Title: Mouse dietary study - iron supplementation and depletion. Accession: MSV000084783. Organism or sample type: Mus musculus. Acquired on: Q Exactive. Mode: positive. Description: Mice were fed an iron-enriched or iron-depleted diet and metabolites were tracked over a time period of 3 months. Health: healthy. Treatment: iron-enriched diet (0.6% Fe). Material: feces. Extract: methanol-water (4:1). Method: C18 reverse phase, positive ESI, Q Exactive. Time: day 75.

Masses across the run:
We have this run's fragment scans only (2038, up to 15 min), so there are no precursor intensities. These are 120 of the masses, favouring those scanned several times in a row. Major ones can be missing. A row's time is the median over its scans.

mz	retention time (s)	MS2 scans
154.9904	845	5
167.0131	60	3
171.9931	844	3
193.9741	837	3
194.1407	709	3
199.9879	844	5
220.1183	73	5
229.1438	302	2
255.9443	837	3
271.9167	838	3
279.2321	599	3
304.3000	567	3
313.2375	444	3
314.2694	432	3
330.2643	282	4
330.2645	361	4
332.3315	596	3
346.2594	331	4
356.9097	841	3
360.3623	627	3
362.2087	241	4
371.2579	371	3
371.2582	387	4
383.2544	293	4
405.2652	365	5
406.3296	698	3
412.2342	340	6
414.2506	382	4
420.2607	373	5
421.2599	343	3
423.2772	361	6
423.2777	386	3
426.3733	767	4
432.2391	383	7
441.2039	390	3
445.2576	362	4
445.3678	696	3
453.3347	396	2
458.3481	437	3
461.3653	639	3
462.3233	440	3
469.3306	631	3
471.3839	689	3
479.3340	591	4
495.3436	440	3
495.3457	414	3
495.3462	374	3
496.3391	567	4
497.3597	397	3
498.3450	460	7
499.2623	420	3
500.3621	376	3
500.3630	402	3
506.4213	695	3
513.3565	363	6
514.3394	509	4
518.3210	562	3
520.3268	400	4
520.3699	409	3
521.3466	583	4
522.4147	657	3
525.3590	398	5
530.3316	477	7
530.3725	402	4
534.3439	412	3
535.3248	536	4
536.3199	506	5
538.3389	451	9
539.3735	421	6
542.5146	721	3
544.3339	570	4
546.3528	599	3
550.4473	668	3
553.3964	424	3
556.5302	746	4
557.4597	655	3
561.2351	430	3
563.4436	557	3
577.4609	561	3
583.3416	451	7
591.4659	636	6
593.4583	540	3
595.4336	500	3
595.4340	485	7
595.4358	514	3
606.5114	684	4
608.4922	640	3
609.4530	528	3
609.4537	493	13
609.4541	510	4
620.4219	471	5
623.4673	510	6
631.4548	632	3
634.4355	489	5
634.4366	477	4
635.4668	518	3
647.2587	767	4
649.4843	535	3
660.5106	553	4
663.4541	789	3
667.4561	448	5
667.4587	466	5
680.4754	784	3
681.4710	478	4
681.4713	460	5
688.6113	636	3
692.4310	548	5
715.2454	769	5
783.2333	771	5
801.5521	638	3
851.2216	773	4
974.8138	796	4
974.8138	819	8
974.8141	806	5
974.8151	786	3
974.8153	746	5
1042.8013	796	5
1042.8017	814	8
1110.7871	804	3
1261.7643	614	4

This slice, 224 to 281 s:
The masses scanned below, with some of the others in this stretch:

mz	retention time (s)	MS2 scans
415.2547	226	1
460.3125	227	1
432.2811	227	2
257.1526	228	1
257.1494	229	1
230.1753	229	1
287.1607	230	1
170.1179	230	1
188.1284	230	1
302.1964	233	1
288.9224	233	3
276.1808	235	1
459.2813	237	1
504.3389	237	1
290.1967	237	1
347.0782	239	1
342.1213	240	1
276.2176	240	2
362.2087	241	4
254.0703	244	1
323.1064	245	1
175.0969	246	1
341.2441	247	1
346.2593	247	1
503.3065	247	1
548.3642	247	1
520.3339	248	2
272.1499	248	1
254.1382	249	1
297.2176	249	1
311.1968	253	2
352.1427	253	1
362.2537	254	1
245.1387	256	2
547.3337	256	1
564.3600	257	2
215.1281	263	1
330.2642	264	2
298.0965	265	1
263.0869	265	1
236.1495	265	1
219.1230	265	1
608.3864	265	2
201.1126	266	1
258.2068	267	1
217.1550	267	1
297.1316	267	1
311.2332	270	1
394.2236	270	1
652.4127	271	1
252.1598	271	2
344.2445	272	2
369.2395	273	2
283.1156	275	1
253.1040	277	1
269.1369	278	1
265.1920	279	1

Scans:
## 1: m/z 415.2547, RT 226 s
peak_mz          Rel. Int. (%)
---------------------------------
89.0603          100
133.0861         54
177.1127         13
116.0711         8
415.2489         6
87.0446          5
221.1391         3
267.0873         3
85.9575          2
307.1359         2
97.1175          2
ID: Best structure, with high confidence: Nonaethylene glycol, OCCOCCOCCOCCOCCOCCOCCOCCOCCO (C18H38O10, [M+H]+). (p = 0.91).
Structure candidates for C18H38O10 [M+H]+, most likely first: Nonaethylene glycol, OCCOCCOCCOCCOCCOCCOCCOCCOCCO, p=0.91 | none of these, p=0.09
Annotated peaks: 177.1127 C8H17O4+ (*CCOCCOCCOCCO) | 133.0861 C6H13O3+ (*CCOCCOCCO) | 89.0603 C4H9O2+ (*CCOCCO) | 87.0446 C4H7O2+

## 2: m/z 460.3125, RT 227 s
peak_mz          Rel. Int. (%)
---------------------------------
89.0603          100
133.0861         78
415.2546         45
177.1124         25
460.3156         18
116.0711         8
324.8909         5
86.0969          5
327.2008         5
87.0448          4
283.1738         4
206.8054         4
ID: [M+NH4]+ of C20H42O10; best candidate, uncertain: PEG-10EO, CCOCCOCCOCCOCCOCCOCCOCCOCCOCCO. (p = 0.53).
Structure candidates for C20H42O10 [M+NH4]+, most likely first: PEG-10EO, CCOCCOCCOCCOCCOCCOCCOCCOCCOCCO, p=0.53 | none of these, p=0.47
Annotated peaks: 460.3156 precursor | 415.2546 C18H39O10+ (C2H7N lost) | 327.2008 C14H31O8+ | 177.1124 C8H17O4+ | 133.0861 C6H13O3+ | 89.0603 C4H9O2+ | 87.0448 C4H7O2+

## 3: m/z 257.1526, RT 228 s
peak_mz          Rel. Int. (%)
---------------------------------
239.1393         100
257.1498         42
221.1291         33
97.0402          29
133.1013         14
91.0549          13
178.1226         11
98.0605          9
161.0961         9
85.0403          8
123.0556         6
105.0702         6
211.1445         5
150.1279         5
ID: Ion formula probably C12H21N2O4+. (p = 0.72).
Annotated peaks: 257.1498 precursor | 239.1393 C12H19N2O3+ (H2O lost) | 221.1291 C12H17N2O2+ (2 H2O lost) | 211.1445 C11H19N2O2+ (CH2O2 lost) | 178.1226 C11H16NO+ (CH5NO3 lost) | 161.0961 C11H13O+ | 150.1279 C10H16N+ | 133.1013 C10H13+ | 123.0556 C6H7N2O+ | 105.0702 C8H9+ | 98.0605 C5H8NO+ | 97.0402 C4H5N2O+ | 91.0549 C7H7+ | 85.0403 C3H5N2O+

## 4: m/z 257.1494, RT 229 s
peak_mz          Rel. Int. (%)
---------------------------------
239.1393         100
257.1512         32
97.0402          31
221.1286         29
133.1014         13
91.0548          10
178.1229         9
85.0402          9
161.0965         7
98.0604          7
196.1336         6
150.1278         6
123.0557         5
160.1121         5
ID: [M+H]+ of C12H20N2O4; best candidate, uncertain: O=C(O)CCCCCCC1OCC2NC(=O)NC21. (p = 0.56).
Structure candidates for C12H20N2O4 [M+H]+, most likely first: O=C(O)CCCCCCC1OCC2NC(=O)NC21, p=0.56 | none of these, p=0.44
Annotated peaks: 257.1512 precursor | 239.1393 C12H19N2O3+ (H2O lost) | 221.1286 C12H17N2O2+ (2 H2O lost) | 196.1336 C11H18NO2+ (CH3NO2 lost) | 178.1229 C11H16NO+ (CH5NO3 lost) | 161.0965 C11H13O+ | 160.1121 C11H14N+ | 150.1278 C10H16N+ | 133.1014 C10H13+ | 123.0557 C6H7N2O+ | 98.0604 C5H8NO+ | 97.0402 C4H5N2O+ | 91.0548 C7H7+ | 85.0402 C3H5N2O+

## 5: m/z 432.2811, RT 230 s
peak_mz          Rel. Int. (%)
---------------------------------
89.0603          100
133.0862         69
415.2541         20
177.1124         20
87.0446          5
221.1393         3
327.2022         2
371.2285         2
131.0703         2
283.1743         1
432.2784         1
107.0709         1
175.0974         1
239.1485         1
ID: Comes out with scan 1, and the two masses fit one molecule, C18H38O10, as [M+H]+ there and [M+NH4]+ here. [M+NH4]+ of C18H38O10, probably Nonaethylene glycol, OCCOCCOCCOCCOCCOCCOCCOCCOCCO. (p = 0.88). Likely class: Organooxygen compounds.
Structure candidates for C18H38O10 [M+NH4]+, most likely first: Nonaethylene glycol, OCCOCCOCCOCCOCCOCCOCCOCCOCCO, p=0.88 | none of these, p=0.12
Annotated peaks: 432.2784 precursor | 415.2541 C18H39O10+ (NH3 lost) | 177.1124 C8H17O4+ (*CCOCCOCCOCCO) | 133.0862 C6H13O3+ (*CCOCCOCCO) | 89.0603 C4H9O2+ (*CCOCCO) | 87.0446 C4H7O2+

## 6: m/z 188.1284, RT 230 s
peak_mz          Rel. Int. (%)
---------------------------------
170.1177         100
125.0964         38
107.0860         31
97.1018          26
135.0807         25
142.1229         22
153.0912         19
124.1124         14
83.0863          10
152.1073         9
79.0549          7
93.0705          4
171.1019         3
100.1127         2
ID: [M+H]+ of C9H17NO3; best candidate, uncertain: 9-amino-9-oxononanoic acid, NC(=O)CCCCCCCC(=O)O. (p = 0.53).
Structure candidates for C9H17NO3 [M+H]+, most likely first: 9-amino-9-oxononanoic acid, NC(=O)CCCCCCCC(=O)O, p=0.53 | 8-amino-7-oxononanoic acid, CC(N)C(=O)CCCCCC(=O)O, p=0.07 | 8-amino-2-methyl-8-oxooctanoic acid, CC(CCCCCC(N)=O)C(=O)O, p=0.05 | none of these, p=0.35
Annotated peaks: 170.1177 C9H16NO2+ (H2O lost) | 153.0912 C9H13O2+ (H2O + NH3 lost) | 152.1073 C9H14NO+ (2 H2O lost) | 142.1229 C8H16NO+ (CH2O2 lost) | 135.0807 C9H11O+ (2 H2O + NH3 lost) | 125.0964 C8H13O+ (CH5NO2 lost) | 124.1124 C8H14N+ (CH2O2 + H2O lost) | 107.0860 C8H11+ | 97.1018 C7H13+ (C2H5NO3 lost) | 83.0863 C6H11+ | 79.0549 C6H7+

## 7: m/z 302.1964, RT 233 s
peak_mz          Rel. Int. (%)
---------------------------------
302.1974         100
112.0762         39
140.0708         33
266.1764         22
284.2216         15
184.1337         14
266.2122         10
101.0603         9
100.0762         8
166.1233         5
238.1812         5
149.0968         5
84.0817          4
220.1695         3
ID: Ion C15H28NO5+, likely [M+H]+ of C15H27NO5; structure open. (p = 0.89).
Annotated peaks: 302.1974 precursor | 266.1764 C15H24NO3+ (2 H2O lost) | 238.1812 C14H24NO2+ (CH2O2 + H2O lost) | 220.1695 C14H22NO+ | 184.1337 C10H18NO2+ | 166.1233 C10H16NO+ | 149.0968 C10H13O+ | 140.0708 C7H10NO2+ | 112.0762 C6H10NO+ | 101.0603 C5H9O2+ | 100.0762 C5H10NO+ | 84.0817 C5H10N+

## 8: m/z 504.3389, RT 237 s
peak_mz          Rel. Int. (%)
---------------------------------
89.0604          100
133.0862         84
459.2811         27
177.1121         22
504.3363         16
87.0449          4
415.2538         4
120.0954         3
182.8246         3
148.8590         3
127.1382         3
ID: [M+NH4]+ of C22H46O11; best candidate, uncertain: CCOCCOCCOCCOCCOCCOCCOCCOCCOCCOCCO. (p = 0.64).
Structure candidates for C22H46O11 [M+NH4]+, most likely first: CCOCCOCCOCCOCCOCCOCCOCCOCCOCCOCCO, p=0.64 | OCCOCCOCCOCCOCCCCOCCOCCOCCOCCOCCO, p=0.03 | none of these, p=0.33
Annotated peaks: 504.3363 precursor | 459.2811 C20H43O11+ (C2H7N lost) | 415.2538 C18H39O10+ (C4H11NO lost) | 177.1121 C8H17O4+ | 133.0862 C6H13O3+ | 89.0604 C4H9O2+ | 87.0449 C4H7O2+

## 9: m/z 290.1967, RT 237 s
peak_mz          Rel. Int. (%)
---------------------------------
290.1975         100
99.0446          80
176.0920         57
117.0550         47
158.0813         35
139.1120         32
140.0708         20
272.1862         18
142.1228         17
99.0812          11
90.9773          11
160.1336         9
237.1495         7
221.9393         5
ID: Composition C14H28NO5+; not identified further. (p = 0.95).
Annotated peaks: 290.1975 precursor | 272.1862 C14H26NO4+ (H2O lost) | 237.1495 C14H21O3+ (2 H2O + NH3 lost) | 176.0920 C7H14NO4+ | 160.1336 C8H18NO2+ | 158.0813 C7H12NO3+ | 142.1228 C8H16NO+ | 140.0708 C7H10NO2+ | 139.1120 C9H15O+ | 117.0550 C5H9O3+ | 99.0812 C6H11O+ | 99.0446 C5H7O2+

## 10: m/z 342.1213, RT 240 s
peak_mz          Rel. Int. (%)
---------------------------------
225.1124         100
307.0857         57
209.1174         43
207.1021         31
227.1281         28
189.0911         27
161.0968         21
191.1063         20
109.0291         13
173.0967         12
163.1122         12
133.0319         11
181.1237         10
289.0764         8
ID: Ion formula probably C12H24NO8S+. Much of the strong signal is not assigned to this ion.

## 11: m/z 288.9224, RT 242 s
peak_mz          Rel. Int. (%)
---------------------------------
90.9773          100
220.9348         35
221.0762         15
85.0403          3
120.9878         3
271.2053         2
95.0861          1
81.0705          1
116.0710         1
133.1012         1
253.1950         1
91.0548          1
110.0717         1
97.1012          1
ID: Reads as inorganic or metal-containing ion. This scan alone may not settle the call. (p = 0.78)

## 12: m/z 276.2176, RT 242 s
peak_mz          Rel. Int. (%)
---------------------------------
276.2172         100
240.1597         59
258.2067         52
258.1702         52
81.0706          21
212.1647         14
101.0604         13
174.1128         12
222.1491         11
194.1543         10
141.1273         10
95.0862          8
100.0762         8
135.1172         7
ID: Ion formula probably C14H30NO4+. (p = 0.54).
Annotated peaks: 276.2172 precursor | 258.2067 C14H28NO3+ (H2O lost) | 212.1647 C12H22NO2+ | 194.1543 C12H20NO+ | 174.1128 C8H16NO3+ | 141.1273 C9H17O+ | 135.1172 C10H15+ | 101.0604 C5H9O2+ | 100.0762 C5H10NO+ | 95.0862 C7H11+ | 81.0706 C6H9+

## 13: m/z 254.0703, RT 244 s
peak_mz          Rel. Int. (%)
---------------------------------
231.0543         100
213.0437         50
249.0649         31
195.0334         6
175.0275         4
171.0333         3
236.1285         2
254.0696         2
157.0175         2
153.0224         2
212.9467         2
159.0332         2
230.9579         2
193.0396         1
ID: Reads as metal adduct ion. (p = 0.73)

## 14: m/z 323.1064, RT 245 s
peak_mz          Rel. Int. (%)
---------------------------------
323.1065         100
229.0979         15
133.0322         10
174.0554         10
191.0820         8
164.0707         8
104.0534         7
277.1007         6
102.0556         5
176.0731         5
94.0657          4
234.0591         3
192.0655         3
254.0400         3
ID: Ion formula probably C15H19N2O4S+. (p = 0.69). Likely class: Carboxylic acids and derivatives.
Annotated peaks: 323.1065 precursor | 277.1007 C14H17N2O2S+ (CH2O2 lost) | 254.0400 C15H10O2S+• | 234.0591 C12H12NO2S+ (C3H7NO2 lost) | 229.0979 C13H13N2O2+ (C2H6O2S lost) | 192.0655 C10H10NO3+ | 191.0820 C10H11N2O2+ | 174.0554 C10H8NO2+ | 164.0707 C9H10NO2+ | 133.0322 C5H9O2S+ | 104.0534 C4H10NS+ | 102.0556 C4H8NO2+ | 94.0657 C6H8N+

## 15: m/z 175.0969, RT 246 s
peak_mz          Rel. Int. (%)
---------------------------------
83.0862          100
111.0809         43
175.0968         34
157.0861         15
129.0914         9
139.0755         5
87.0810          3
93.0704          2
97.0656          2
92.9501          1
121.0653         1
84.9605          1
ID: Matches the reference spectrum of Suberic acid. Formula C8H14O4, ion [M+H]+, structure O=C(O)CCCCCCC(=O)O.
Annotated peaks: 175.0968 precursor | 157.0861 C8H13O3+ (H2O lost) | 139.0755 C8H11O2+ (2 H2O lost) | 129.0914 C7H13O2+ (CH2O2 lost) | 121.0653 C8H9O+ (3 H2O lost) | 111.0809 C7H11O+ (CH2O2 + H2O lost) | 97.0656 C6H9O+ (C2H6O3 lost) | 93.0704 C7H9+ | 87.0810 C5H11O+ (C3H4O3 lost) | 83.0862 C6H11+ (C2H4O4 lost)

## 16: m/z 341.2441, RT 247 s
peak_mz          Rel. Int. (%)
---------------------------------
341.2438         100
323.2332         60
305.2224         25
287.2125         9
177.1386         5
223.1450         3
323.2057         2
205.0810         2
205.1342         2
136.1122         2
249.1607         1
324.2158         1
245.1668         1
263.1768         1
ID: Composition C18H33N2O4+; not identified further. (p = 0.99).
Annotated peaks: 341.2438 precursor | 323.2332 C18H31N2O3+ (H2O lost) | 305.2224 C18H29N2O2+ (2 H2O lost) | 287.2125 C18H27N2O+ (3 H2O lost) | 223.1450 C12H19N2O2+ | 177.1386 C11H17N2+

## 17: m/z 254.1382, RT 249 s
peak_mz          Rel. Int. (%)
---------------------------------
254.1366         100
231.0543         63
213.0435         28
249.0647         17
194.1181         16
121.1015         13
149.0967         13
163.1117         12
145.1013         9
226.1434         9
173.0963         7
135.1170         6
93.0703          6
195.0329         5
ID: Mass differences fit CO to 226.1434, C2H4O2 to 194.1181. By mass alone: 149.0967 C10H13O+, 145.1013 C11H13+, 135.1170 C10H15+, 121.1015 C9H13+, 93.0703 C7H9+.

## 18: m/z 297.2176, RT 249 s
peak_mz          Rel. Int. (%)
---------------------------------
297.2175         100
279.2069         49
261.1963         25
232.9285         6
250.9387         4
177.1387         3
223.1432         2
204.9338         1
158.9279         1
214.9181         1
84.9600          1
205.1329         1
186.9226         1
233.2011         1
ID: Ion C16H29N2O3+, likely [M+H]+ of C16H28N2O3; structure open. (p = 0.82).
Annotated peaks: 297.2175 precursor | 279.2069 C16H27N2O2+ (H2O lost) | 261.1963 C16H25N2O+ (2 H2O lost) | 177.1387 C11H17N2+

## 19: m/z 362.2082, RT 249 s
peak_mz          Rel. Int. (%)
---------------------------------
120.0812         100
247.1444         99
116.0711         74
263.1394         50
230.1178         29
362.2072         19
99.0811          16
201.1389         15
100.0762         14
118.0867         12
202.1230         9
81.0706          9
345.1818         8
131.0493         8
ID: Tentatively Val-Phe-Pro, CC(C)C(N)C(=O)NC(Cc1ccccc1)C(=O)N1CCCC1C(=O)O or a related isomer (C19H27N3O4, [M+H]+). (p = 0.52).
Annotated peaks: 362.2072 precursor | 345.1818 C19H25N2O4+ (NH3 lost) | 263.1394 C14H19N2O3+ (C5H9NO lost) | 247.1444 C14H19N2O2+ | 230.1178 C14H16NO2+ | 202.1230 C13H16NO+ | 201.1389 C13H17N2+ | 131.0493 C9H7O+ | 120.0812 C8H10N+ | 118.0867 C5H12NO2+ | 116.0711 C5H10NO2+ | 100.0762 C5H10NO+ | 99.0811 C6H11O+ | 81.0706 C6H9+

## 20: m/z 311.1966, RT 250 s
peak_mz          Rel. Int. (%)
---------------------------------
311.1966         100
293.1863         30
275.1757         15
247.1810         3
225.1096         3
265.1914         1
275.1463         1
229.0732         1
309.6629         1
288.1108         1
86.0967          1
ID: Composition C16H27N2O4+; not identified further. (p = 0.99).
Annotated peaks: 311.1966 precursor | 293.1863 C16H25N2O3+ (H2O lost) | 275.1757 C16H23N2O2+ (2 H2O lost) | 265.1914 C15H25N2O2+ (CH2O2 lost) | 247.1810 C15H23N2O+ (CH2O2 + H2O lost)

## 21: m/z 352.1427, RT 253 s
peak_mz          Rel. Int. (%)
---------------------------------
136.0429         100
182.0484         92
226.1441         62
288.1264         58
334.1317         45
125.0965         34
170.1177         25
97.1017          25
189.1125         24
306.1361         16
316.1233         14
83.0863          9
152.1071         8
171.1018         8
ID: Ion C14H26NO7S+, likely [M+H]+ of C14H25NO7S; structure open. (p = 1.00).
Structure candidates for C14H25NO7S [M+H]+, most likely first: CS(=O)(=O)CCC(NC(=O)CCCCCCCC(=O)O)C(=O)O (in silico), p=0.22 | none of these, p=0.78
Annotated peaks: 334.1317 C14H24NO6S+ (H2O lost) | 316.1233 C14H22NO5S+ (2 H2O lost) | 288.1264 C13H22NO4S+ (CH2O2 + H2O lost) | 226.1441 C12H20NO3+ | 189.1125 C9H17O4+ | 182.0484 C5H12NO4S+ | 171.1018 C9H15O3+ | 170.1177 C9H16NO2+ | 152.1071 C9H14NO+ | 136.0429 C4H10NO2S+ | 125.0965 C8H13O+ | 97.1017 C7H13+ | 83.0863 C6H11+

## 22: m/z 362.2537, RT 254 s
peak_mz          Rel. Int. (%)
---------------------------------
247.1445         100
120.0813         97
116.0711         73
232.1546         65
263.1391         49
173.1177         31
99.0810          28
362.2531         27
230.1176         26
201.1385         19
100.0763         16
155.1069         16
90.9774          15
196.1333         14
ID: By mass alone: 120.0813 C8H10N+, 116.0711 C5H10NO2+, 100.0763 C5H10NO+, 99.0810 C6H11O+. Possible markers: 120.0813 (phenylalanine immonium).

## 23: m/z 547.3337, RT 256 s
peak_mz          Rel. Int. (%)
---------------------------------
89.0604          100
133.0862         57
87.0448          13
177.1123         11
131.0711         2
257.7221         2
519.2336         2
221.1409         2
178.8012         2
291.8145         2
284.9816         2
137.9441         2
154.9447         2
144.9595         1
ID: [M+H]+ of C24H50O13, probably dodecaethylene glycol, OCCOCCOCCOCCOCCOCCOCCOCCOCCOCCOCCOCCO. (p = 0.84). Likely class: Organooxygen compounds.
Structure candidates for C24H50O13 [M+H]+, most likely first: dodecaethylene glycol, OCCOCCOCCOCCOCCOCCOCCOCCOCCOCCOCCOCCO, p=0.84 | none of these, p=0.16
Annotated peaks: 177.1123 C8H17O4+ (*CCOCCOCCOCCO) | 133.0862 C6H13O3+ (*CCOCCOCCO) | 89.0604 C4H9O2+ (*CCOCCO) | 87.0448 C4H7O2+

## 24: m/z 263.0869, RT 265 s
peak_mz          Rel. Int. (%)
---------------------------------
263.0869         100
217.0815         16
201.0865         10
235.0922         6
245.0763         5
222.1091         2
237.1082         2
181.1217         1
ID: Mass differences fit H2O to 245.0763, CO to 235.0922, CH2O2 to 217.0815. Ranked ion formulas (unconfirmed): C11H20O3PS+ 0.35.

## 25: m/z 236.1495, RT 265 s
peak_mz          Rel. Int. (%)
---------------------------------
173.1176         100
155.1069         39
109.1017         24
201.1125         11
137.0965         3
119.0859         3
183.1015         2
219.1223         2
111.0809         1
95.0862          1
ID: Composition C10H22NO5+; not identified further. (p = 1.00).
Annotated peaks: 201.1125 C10H17O4+ (H2O + NH3 lost) | 173.1176 C9H17O3+ (CH5NO2 lost) | 155.1069 C9H15O2+ | 109.1017 C8H13+

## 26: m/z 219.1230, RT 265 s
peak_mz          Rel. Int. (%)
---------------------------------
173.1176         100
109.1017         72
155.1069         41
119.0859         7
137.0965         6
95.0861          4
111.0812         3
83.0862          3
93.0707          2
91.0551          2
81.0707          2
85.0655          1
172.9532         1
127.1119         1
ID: Ion C10H19O5+, likely [M+H]+ of C10H18O5; structure open. (p = 0.99).
Structure candidates for C10H18O5 [M+H]+, most likely first: 2-Hydroxydecanedioic acid, O=C(O)CCCCCCCC(O)C(=O)O, p=0.44 | none of these, p=0.56
Annotated peaks: 173.1176 C9H17O3+ (CH2O2 lost) | 155.1069 C9H15O2+ (CH2O2 + H2O lost) | 137.0965 C9H13O+ | 119.0859 C9H11+ | 109.1017 C8H13+ | 95.0861 C7H11+

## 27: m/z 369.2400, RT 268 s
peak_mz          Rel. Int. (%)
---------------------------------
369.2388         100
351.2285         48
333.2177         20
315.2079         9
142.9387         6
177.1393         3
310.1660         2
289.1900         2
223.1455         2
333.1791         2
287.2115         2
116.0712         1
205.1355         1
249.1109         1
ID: Ion C19H33N2O5+, likely [M+H]+ of C19H32N2O5; structure open. (p = 0.84).
Structure candidates for C19H32N2O5 [M+H]+, most likely first: O=C(O)CCCCCCC1C(=O)NC(=O)N1CCC(O)C1CCCCC1, p=0.38 | none of these, p=0.62
Annotated peaks: 369.2388 precursor | 351.2285 C19H31N2O4+ (H2O lost) | 333.2177 C19H29N2O3+ (2 H2O lost) | 315.2079 C19H27N2O2+ (3 H2O lost) | 310.1660 C16H24NO5+ (C3H9N lost) | 177.1393 C11H17N2+

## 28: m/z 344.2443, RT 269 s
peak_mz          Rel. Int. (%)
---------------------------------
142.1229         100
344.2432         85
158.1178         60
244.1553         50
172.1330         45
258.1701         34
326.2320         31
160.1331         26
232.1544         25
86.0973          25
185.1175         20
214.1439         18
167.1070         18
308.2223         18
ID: Ion formula probably C18H34NO5+. This scan alone may not settle the call. (p = 0.61).
Annotated peaks: 344.2432 precursor | 326.2320 C18H32NO4+ (H2O lost) | 308.2223 C18H30NO3+ (2 H2O lost) | 258.1701 C13H24NO4+ (C5H10O lost) | 244.1553 C12H22NO4+ | 232.1544 C11H22NO4+ | 214.1439 C11H20NO3+ | 185.1175 C10H17O3+ | 172.1330 C9H18NO2+ | 167.1070 C10H15O2+ | 160.1331 C8H18NO2+ | 158.1178 C8H16NO2+ | 142.1229 C8H16NO+ | 86.0973 C5H12N+

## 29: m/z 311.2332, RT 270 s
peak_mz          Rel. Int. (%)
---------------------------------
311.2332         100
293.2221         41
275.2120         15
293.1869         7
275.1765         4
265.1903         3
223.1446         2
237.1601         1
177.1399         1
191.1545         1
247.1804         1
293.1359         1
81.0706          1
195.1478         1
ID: Composition C17H31N2O3+; not identified further. (p = 0.99).
Annotated peaks: 311.2332 precursor | 293.2221 C17H29N2O2+ (H2O lost) | 275.2120 C17H27N2O+ (2 H2O lost)

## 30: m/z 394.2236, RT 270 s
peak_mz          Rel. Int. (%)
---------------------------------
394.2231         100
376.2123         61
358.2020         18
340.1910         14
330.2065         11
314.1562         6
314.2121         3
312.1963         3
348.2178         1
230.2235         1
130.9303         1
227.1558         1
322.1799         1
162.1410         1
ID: Ion formula probably C21H32NO6+. (p = 0.70).
Annotated peaks: 394.2231 precursor | 376.2123 C21H30NO5+ (H2O lost) | 358.2020 C21H28NO4+ (2 H2O lost) | 340.1910 C21H26NO3+ (3 H2O lost) | 330.2065 C20H28NO3+ (CH2O2 + H2O lost) | 314.2121 C20H28NO2+ (CH4O4 lost) | 312.1963 C20H26NO2+

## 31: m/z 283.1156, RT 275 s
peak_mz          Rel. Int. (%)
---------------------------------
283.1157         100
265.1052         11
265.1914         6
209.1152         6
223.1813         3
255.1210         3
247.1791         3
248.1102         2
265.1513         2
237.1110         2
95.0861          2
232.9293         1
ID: Ion C12H20NaO6+, likely [M+Na]+ of C12H20O6; structure open. (p = 0.96).
Annotated peaks: 283.1157 precursor | 265.1052 C12H18NaO5+ (H2O lost) | 255.1210 C11H20NaO5+ (CO lost) | 237.1110 C11H18NaO4+ (CH2O2 lost) | 209.1152 C10H18NaO3+ (C2H2O3 lost) | 95.0861 C7H11+

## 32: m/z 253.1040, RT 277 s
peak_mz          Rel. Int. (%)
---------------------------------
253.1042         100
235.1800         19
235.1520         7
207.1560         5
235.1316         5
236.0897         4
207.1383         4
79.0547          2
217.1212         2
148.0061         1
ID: Composition C11H18NaO5+; not identified further. This scan alone may not settle the call.

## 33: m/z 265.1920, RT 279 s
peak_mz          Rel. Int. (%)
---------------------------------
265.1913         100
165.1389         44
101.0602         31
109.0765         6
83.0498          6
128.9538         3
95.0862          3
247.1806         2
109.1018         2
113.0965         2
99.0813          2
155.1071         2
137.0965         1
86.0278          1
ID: Ion formula probably C15H25N2O2+. (p = 0.63).
Annotated peaks: 265.1913 precursor | 247.1806 C15H23N2O+ (H2O lost) | 165.1389 C10H17N2+ | 113.0965 C7H13O+ | 109.1018 C8H13+ | 109.0765 C6H9N2+ | 101.0602 C5H9O2+ | 95.0862 C7H11+ | 83.0498 C5H7O+

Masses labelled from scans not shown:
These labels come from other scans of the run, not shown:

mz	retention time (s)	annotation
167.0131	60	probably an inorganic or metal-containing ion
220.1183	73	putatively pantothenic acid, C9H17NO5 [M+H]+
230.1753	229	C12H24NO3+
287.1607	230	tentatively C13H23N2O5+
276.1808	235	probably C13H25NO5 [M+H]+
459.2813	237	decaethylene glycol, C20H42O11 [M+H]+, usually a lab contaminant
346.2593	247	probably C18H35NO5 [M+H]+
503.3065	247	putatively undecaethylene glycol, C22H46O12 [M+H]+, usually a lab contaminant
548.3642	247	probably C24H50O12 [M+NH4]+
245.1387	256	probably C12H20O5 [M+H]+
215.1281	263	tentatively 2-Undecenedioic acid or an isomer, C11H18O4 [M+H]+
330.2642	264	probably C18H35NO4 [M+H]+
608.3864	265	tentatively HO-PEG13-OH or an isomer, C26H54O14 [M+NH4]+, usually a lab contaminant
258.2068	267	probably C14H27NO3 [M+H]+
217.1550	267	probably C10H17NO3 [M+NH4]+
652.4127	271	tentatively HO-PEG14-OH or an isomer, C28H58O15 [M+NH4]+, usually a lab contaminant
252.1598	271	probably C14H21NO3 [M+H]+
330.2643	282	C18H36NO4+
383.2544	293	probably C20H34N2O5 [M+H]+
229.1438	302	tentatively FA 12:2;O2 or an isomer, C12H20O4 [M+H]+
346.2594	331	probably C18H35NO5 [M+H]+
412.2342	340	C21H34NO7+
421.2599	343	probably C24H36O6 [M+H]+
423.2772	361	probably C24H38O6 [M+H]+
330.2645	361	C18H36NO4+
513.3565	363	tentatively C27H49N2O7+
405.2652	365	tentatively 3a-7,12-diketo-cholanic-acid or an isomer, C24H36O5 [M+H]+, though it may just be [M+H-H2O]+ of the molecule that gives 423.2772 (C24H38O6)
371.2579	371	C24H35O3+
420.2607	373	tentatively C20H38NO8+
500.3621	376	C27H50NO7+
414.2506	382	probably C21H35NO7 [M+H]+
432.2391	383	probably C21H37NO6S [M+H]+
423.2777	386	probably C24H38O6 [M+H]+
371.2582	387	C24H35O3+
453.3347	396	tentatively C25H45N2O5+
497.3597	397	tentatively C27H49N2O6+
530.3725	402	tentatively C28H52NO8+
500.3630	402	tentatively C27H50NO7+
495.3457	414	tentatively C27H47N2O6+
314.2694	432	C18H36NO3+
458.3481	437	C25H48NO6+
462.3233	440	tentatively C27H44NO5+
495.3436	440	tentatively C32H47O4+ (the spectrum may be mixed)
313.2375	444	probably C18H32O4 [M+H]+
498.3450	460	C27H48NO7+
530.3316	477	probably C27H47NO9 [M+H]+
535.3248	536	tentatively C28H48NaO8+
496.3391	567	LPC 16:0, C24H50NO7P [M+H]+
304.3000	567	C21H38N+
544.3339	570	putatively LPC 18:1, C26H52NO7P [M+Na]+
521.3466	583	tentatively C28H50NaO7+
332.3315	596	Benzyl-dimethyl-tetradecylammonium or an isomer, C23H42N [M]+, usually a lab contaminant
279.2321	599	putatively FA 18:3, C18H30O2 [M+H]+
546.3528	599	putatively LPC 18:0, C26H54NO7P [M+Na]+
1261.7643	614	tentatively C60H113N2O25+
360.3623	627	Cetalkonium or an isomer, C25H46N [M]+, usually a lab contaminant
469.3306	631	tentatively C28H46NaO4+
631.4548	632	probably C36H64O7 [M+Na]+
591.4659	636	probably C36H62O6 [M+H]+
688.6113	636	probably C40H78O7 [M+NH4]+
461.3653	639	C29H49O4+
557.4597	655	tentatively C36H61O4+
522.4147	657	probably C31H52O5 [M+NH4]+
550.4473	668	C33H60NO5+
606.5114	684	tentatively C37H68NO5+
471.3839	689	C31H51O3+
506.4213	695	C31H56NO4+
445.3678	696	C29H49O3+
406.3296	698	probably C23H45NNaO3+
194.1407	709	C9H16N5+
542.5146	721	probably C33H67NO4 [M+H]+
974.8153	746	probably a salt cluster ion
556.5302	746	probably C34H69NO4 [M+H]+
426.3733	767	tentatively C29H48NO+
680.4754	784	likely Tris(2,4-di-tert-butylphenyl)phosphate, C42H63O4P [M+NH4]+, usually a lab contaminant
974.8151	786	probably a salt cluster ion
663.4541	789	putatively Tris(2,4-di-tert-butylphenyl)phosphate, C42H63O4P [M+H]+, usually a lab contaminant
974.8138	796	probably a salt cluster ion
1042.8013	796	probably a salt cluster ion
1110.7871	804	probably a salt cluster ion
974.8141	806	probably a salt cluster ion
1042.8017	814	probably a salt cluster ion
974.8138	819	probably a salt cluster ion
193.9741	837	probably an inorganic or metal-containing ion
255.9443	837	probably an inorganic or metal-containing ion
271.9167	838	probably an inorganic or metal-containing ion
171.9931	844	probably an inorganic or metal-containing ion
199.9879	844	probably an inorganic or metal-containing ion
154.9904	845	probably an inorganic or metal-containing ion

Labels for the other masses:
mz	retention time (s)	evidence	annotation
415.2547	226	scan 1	Nonaethylene glycol, C18H38O10 [M+H]+, usually a lab contaminant
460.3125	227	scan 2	tentatively PEG-10EO, C20H42O10 [M+NH4]+, usually a lab contaminant
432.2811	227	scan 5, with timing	probably [M+NH4]+ of the molecule that gives 415.2547 (Nonaethylene glycol), usually a lab contaminant
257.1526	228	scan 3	tentatively C12H21N2O4+
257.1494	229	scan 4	tentatively O=C(O)CCCCCCC1OCC2NC(=O)NC21, C12H20N2O4 [M+H]+
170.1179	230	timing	probably [M+H-H2O]+ of the molecule that gives 188.1284 (tentatively 9-amino-9-oxononanoic acid)
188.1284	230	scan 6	tentatively 9-amino-9-oxononanoic acid, C9H17NO3 [M+H]+
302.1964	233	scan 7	probably C15H27NO5 [M+H]+
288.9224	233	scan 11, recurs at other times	probably an inorganic or metal-containing ion (perhaps background, or a peak's tail)
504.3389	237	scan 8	tentatively CCOCCOCCOCCOCCOCCOCCOCCOCCOCCOCCO, C22H46O11 [M+NH4]+, usually a lab contaminant
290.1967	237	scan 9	C14H28NO5+
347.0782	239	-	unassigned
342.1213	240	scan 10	tentatively C12H24NO8S+ (the spectrum may be mixed)
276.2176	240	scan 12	tentatively C14H30NO4+
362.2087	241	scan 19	tentatively Val-Phe-Pro or an isomer, C19H27N3O4 [M+H]+
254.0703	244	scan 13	probably a metal adduct ion
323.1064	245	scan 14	tentatively C15H19N2O4S+
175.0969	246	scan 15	putatively Suberic acid, C8H14O4 [M+H]+
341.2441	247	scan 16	C18H33N2O4+
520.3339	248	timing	probably [M+NH4]+ of the molecule that gives 503.3065 (putatively undecaethylene glycol), usually a lab contaminant
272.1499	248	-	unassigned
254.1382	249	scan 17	unassigned
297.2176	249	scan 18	probably C16H28N2O3 [M+H]+
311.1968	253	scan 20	C16H27N2O4+
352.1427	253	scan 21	probably C14H25NO7S [M+H]+
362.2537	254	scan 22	unassigned
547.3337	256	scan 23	likely dodecaethylene glycol, C24H50O13 [M+H]+, usually a lab contaminant
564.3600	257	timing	probably [M+NH4]+ of the molecule that gives 547.3337 (likely dodecaethylene glycol), usually a lab contaminant
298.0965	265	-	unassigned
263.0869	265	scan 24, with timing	probably [M+2Na-H]+ of the molecule that gives 219.1230 (C10H18O5)
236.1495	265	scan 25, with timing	probably [M+NH4]+ of the molecule that gives 219.1230 (C10H18O5)
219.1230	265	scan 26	probably C10H18O5 [M+H]+
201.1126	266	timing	probably [M+H-H2O]+ of the molecule that gives 219.1230 (C10H18O5)
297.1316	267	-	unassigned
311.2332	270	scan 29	C17H31N2O3+
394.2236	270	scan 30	tentatively C21H32NO6+
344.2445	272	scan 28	tentatively C18H34NO5+
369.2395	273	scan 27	probably C19H32N2O5 [M+H]+
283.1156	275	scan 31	probably C12H20O6 [M+Na]+
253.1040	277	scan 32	probably C11H18NaO5+
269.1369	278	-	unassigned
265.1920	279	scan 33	tentatively C15H25N2O2+
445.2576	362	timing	probably [M+Na]+ of the molecule that gives 423.2772 (C24H38O6)
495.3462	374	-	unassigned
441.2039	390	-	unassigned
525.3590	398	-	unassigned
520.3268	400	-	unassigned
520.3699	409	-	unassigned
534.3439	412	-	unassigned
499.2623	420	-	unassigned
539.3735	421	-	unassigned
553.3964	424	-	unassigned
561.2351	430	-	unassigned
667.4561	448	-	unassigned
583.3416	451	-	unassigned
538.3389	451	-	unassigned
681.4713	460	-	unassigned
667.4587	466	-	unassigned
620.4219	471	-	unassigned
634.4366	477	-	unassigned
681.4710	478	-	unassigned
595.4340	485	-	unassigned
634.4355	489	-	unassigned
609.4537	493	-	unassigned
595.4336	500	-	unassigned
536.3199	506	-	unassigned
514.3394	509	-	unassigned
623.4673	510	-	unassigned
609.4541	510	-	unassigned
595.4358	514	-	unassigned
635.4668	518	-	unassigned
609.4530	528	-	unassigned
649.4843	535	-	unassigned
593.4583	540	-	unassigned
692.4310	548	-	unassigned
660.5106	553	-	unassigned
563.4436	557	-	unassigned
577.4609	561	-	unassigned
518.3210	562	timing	probably [M+Na]+ of the molecule that gives 496.3391 (LPC 16:0)
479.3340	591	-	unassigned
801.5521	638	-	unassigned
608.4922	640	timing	probably [M+NH4]+ of the molecule that gives 591.4659 (C36H62O6)
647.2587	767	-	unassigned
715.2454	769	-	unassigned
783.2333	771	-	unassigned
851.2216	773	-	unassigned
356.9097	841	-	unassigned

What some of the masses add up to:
- At 226 s, 2 masses probably come from one molecule, Nonaethylene glycol (C18H38O10), usually a lab contaminant: 415.2547 [M+H]+ and 432.2811 [M+NH4]+.
- At 230 s, 2 masses probably come from one molecule, tentatively 9-amino-9-oxononanoic acid (C9H17NO3): 188.1284 [M+H]+ and 170.1179 [M+H-H2O]+.
- At 247 s, 2 masses probably come from one molecule, putatively undecaethylene glycol (C22H46O12), usually a lab contaminant: 503.3065 [M+H]+ and 520.3339 [M+NH4]+.
- At 256 s, 2 masses probably come from one molecule, likely dodecaethylene glycol (C24H50O13), usually a lab contaminant: 547.3337 [M+H]+ and 564.3600 [M+NH4]+.
- At 265 s, 4 masses probably come from one molecule, C10H18O5: 219.1230 [M+H]+, 236.1495 [M+NH4]+, 201.1126 [M+H-H2O]+ and 263.0869 [M+2Na-H]+.
- At 361 s, 2 masses probably come from one molecule, C24H38O6: 423.2772 [M+H]+ and 445.2576 [M+Na]+.
- At 567 s, 2 masses probably come from one molecule, LPC 16:0 (C24H50NO7P): 496.3391 [M+H]+ and 518.3210 [M+Na]+.
- At 636 s, 2 masses probably come from one molecule, C36H62O6: 591.4659 [M+H]+ and 608.4922 [M+NH4]+.